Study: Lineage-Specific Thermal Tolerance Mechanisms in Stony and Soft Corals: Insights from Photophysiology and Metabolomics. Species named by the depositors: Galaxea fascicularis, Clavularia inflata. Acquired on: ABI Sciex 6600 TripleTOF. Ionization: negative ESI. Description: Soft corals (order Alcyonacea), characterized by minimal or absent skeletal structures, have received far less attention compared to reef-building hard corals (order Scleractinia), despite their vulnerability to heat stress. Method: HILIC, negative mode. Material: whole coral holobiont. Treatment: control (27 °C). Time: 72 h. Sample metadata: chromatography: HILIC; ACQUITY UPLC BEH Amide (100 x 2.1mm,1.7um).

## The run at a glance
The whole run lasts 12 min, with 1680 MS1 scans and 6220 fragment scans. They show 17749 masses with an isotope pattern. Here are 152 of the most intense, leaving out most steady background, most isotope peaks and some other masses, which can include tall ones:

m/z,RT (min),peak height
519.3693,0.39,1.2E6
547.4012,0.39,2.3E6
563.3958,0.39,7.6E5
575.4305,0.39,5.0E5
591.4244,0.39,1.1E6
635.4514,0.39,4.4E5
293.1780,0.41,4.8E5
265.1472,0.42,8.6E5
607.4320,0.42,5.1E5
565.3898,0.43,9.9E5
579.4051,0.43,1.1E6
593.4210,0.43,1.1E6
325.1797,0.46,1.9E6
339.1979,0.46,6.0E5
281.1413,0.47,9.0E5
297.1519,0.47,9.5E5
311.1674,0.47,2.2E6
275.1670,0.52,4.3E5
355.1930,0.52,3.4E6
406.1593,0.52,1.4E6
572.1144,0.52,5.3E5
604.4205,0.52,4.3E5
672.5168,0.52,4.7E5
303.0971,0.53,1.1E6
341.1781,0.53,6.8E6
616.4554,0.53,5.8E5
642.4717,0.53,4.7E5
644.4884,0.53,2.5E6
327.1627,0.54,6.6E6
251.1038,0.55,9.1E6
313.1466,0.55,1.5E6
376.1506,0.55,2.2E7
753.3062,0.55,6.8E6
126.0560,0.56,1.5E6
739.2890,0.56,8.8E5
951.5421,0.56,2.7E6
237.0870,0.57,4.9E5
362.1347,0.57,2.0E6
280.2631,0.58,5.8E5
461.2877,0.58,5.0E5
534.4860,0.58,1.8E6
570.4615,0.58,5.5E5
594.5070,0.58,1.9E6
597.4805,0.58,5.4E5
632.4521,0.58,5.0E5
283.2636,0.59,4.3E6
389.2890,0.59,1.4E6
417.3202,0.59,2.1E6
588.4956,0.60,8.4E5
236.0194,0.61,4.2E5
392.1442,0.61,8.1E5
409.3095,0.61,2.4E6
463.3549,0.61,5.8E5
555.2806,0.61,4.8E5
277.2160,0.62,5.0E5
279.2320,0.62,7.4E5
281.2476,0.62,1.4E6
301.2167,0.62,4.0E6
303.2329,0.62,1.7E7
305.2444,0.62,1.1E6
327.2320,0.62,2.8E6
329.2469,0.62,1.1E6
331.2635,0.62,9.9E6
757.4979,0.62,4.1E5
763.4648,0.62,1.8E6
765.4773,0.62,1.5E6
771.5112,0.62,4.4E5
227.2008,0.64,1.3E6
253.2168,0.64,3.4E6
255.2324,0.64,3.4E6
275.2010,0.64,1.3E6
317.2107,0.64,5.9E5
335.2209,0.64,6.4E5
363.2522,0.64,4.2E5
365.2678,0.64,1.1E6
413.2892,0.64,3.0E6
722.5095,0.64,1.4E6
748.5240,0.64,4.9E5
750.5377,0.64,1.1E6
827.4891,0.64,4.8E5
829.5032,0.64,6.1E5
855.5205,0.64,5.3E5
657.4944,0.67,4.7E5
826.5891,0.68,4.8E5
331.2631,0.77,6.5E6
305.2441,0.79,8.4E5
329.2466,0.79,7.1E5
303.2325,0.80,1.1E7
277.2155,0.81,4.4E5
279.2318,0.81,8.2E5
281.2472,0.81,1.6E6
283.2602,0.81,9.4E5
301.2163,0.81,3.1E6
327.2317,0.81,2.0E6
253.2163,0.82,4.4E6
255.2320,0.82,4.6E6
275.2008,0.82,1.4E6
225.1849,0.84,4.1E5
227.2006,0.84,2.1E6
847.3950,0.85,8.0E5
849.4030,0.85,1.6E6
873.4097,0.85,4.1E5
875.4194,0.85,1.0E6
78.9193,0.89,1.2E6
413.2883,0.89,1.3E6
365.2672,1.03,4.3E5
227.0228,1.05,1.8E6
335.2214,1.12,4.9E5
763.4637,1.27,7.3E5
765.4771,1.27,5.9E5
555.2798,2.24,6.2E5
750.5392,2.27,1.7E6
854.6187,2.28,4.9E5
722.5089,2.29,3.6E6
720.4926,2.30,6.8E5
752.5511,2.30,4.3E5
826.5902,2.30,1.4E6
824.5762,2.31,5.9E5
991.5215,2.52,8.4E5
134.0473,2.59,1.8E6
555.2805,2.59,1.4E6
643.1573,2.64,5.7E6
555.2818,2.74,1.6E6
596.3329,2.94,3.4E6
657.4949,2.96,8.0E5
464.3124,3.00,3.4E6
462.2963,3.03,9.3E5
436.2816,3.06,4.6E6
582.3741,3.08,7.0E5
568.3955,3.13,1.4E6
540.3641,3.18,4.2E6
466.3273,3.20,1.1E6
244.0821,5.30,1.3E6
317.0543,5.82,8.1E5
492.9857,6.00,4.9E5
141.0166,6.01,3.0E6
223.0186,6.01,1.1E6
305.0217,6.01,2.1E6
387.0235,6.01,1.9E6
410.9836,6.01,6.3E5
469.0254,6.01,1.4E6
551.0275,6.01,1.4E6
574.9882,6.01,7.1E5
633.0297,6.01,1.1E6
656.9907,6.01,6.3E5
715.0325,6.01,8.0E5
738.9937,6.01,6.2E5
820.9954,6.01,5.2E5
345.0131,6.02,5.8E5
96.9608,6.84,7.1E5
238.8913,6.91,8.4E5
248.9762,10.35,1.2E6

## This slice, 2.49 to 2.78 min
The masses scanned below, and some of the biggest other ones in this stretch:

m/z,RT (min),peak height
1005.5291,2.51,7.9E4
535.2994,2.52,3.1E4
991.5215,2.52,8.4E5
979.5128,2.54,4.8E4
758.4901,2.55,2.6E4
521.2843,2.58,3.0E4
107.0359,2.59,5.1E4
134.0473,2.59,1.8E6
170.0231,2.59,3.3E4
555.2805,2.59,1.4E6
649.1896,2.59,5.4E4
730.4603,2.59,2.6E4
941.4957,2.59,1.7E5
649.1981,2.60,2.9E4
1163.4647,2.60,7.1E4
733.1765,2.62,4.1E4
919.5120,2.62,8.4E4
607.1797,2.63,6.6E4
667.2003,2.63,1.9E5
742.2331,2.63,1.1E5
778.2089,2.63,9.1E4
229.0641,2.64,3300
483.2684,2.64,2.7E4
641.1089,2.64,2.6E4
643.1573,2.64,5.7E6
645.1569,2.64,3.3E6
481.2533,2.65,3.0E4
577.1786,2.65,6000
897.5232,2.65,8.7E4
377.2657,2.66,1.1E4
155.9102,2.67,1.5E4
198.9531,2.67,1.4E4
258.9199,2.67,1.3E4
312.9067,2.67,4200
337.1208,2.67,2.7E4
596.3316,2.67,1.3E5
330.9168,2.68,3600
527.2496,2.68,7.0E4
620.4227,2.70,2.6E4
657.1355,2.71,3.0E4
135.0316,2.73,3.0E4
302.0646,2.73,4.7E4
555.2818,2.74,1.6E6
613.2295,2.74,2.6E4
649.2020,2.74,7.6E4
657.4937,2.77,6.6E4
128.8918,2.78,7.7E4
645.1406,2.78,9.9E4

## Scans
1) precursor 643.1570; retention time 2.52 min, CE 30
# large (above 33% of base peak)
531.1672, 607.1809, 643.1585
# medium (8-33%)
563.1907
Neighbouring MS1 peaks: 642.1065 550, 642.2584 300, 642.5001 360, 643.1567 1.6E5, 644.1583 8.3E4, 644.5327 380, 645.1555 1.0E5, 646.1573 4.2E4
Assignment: Precursor loses HCl to 607.1809, HPO3 to 563.1907.

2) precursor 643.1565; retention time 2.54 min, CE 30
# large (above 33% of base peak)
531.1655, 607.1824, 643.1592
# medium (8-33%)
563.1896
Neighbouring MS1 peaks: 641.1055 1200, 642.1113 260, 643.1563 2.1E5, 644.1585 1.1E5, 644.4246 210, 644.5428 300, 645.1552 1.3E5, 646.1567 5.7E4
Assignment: Precursor loses HCl to 607.1824, HPO3 to 563.1896. Candidate ion formulas, none certain: C25H36ClO17-, score 0.09.

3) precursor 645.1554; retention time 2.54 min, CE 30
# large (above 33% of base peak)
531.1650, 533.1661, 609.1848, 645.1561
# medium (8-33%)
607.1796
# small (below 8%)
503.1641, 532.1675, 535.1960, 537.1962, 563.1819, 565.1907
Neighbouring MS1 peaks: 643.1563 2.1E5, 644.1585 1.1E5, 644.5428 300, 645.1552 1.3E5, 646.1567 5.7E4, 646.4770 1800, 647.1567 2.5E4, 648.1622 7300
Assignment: Precursor loses HCl to 609.1848. Candidate ion formulas, none certain: C40H28ClF2O4-, score 0.16.

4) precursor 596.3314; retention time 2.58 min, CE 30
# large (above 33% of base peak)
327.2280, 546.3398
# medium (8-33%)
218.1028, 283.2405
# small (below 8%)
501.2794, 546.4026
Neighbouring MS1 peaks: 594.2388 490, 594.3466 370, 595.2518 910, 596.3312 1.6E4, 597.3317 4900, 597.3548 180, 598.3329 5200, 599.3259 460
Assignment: Fragments: 283.2405 C21H31-, 218.1028 C9H16NO5-. [M+Cl]- of C32H51NO7; a weak lead is LDGCC 22:6, CCC=CCC=CCC=CCC=CCC=CCC=CCCC(=O)OCC(O)COC(OCC[N+](C)(C)C)C(=O)[O-] or something close to it.

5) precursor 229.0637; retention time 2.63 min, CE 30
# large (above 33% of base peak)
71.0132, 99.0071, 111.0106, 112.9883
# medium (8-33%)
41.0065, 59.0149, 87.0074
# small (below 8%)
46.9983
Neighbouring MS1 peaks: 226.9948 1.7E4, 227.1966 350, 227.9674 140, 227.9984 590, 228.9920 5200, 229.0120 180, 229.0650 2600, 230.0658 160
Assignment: By mass alone: 87.0074 C3H3O3-, 71.0132 C3H3O2-, 59.0149 C2H3O2-. The spectrum may be mixed.

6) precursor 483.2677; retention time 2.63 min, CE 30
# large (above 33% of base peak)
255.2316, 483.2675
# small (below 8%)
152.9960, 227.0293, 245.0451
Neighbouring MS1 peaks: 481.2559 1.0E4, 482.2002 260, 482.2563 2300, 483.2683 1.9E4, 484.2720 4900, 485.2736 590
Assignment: Lipid: LPG 16:0 (C22H45O9P, [M-H]-). Branching and the place of the chain on the backbone are not determined.

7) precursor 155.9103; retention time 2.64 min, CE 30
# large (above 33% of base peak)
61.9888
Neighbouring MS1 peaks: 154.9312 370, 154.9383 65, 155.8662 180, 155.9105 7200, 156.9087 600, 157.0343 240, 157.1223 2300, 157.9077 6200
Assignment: Reads as inorganic or metal-containing ion. This scan alone may not settle the call.

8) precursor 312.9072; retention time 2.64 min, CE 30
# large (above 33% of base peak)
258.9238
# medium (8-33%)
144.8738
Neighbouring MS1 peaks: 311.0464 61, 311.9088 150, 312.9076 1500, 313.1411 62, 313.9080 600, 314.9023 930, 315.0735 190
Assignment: Reads as inorganic or metal-containing ion. This scan alone may not settle the call.

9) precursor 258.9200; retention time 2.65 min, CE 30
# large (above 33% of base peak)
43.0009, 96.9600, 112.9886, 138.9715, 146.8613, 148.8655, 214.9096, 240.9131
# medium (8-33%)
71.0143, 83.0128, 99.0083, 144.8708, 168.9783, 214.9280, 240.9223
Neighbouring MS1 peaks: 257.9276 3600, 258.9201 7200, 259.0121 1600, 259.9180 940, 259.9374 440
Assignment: Reads as inorganic or metal-containing ion.

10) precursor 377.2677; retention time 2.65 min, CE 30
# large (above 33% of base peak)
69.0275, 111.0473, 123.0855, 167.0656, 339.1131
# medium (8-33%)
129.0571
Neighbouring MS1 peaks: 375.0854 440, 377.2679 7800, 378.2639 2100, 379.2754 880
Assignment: Tentative composition C23H37O4-. Much of the strong signal is not assigned to this ion.

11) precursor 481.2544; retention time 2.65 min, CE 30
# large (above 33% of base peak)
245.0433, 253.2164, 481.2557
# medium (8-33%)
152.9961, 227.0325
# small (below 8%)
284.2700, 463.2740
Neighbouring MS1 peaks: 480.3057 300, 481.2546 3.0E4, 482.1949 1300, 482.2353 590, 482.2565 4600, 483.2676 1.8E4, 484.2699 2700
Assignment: [M-H]- of LPG 16:1, C22H43O9P (rule-based lipid annotation).

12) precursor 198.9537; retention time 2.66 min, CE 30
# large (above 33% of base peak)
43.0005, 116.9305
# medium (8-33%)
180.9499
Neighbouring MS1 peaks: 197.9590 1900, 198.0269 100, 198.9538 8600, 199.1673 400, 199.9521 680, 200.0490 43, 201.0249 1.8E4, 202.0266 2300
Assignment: Reads as inorganic or metal-containing ion. This scan alone may not settle the call.

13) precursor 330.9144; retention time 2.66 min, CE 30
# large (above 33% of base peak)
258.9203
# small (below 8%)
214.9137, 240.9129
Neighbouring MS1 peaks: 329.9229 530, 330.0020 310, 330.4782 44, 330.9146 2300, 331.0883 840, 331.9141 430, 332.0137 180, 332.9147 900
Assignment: Reads as metal adduct ion.

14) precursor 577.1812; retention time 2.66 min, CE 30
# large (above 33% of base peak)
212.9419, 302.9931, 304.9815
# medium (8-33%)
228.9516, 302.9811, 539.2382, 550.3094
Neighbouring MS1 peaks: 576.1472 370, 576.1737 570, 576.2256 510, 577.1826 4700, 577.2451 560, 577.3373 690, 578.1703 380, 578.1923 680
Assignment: Candidate ion formulas, none certain: C28H34O11P-, score 0.13.

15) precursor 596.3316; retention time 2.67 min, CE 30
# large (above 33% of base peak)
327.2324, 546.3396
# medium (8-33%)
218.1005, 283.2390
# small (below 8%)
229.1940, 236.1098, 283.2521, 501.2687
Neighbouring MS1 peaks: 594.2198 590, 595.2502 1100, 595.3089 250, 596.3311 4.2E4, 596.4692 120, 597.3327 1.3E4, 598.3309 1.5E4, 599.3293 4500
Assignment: Fragment formulas: 327.2324 C22H31O2-, 283.2390 C21H31-. [M+Cl]- of C32H51NO7; a weak lead is LDGCC 22:6, CCC=CCC=CCC=CCC=CCC=CCC=CCCC(=O)OCC(O)COC(OCC[N+](C)(C)C)C(=O)[O-] or something close to it.

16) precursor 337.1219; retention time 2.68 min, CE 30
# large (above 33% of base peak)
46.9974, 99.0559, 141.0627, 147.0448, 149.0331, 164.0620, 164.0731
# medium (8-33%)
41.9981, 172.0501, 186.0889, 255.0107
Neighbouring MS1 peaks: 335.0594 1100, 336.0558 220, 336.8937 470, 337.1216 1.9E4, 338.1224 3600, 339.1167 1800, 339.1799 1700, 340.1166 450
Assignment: [M-H]- of C16H22N2O4S; a weak lead is N-acetyl-methionyl-phenylalanine, CSCCC(NC(C)=O)C(=O)NC(Cc1ccccc1)C(=O)O or something close to it. Likely class: Carboxylic acids and derivatives. This scan alone may not settle the call.

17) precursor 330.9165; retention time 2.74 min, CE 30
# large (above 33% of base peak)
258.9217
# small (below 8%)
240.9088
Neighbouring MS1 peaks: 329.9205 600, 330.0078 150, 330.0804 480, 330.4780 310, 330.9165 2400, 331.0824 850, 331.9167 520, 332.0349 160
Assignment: Reads as metal adduct ion.

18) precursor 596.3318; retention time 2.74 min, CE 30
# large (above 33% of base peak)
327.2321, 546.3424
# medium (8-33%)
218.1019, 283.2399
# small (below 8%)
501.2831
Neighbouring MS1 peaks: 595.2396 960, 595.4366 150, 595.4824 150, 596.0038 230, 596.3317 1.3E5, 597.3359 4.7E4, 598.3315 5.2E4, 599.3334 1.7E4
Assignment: Fragment formulas: 546.3424 C31H48NO7-, 327.2321 C22H31O2-, 283.2399 C21H31-, 218.1019 C9H16NO5-. [M+Cl]- of C32H51NO7; a weak lead is LDGCC 22:6, CCC=CCC=CCC=CCC=CCC=CCC=CCCC(=O)OCC(O)COC(OCC[N+](C)(C)C)C(=O)[O-] or something close to it.

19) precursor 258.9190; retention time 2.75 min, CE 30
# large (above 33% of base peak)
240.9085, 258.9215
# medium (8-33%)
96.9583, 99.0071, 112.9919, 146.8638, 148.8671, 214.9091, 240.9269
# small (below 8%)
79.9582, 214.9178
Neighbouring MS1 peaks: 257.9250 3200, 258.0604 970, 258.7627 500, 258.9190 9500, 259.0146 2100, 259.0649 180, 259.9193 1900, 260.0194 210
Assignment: Reads as inorganic or metal-containing ion.

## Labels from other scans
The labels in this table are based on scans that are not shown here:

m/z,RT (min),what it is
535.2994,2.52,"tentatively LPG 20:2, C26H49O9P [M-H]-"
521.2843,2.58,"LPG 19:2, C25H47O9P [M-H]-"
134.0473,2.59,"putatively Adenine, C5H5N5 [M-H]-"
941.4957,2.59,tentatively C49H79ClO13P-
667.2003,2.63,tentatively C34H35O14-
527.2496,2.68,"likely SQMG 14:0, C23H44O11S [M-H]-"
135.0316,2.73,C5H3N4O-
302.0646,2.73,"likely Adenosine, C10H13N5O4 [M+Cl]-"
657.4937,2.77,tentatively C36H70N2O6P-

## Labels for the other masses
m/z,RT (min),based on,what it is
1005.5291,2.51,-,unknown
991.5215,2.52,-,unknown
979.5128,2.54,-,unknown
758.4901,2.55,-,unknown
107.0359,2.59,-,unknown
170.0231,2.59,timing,probably [M+Cl]- of the molecule that gives 134.0473 (putatively Adenine)
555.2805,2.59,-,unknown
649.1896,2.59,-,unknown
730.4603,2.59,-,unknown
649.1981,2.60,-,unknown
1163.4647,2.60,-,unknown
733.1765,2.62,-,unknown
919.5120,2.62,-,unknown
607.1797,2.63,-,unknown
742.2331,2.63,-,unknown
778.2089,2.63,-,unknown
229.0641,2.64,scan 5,unknown
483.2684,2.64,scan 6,"LPG 16:0, C22H45O9P [M-H]-"
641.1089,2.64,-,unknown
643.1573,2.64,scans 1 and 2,unknown
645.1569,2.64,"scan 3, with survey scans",probably an isotope peak of 643.1573
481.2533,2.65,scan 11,"LPG 16:1, C22H43O9P [M-H]-"
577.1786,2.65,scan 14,unknown
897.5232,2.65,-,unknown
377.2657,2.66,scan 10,tentatively C23H37O4- (the spectrum may be mixed)
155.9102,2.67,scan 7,probably an inorganic or metal-containing ion
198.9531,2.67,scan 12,probably an inorganic or metal-containing ion
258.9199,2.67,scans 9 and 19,probably an inorganic or metal-containing ion
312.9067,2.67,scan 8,probably an inorganic or metal-containing ion
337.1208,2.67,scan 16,"tentatively N-acetyl-methionyl-phenylalanine or an isomer, C16H22N2O4S [M-H]-"
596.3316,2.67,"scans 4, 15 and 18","tentatively LDGCC 22:6 or an isomer, C32H51NO7 [M+Cl]-"
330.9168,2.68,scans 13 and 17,probably a metal adduct ion
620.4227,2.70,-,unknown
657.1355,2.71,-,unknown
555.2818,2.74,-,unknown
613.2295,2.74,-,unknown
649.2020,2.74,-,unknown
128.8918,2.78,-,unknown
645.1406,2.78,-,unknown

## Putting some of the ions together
- At 2.59 min, 2 masses probably come from one molecule, putatively Adenine (C5H5N5): 134.0473 [M-H]- and 170.0231 [M+Cl]-.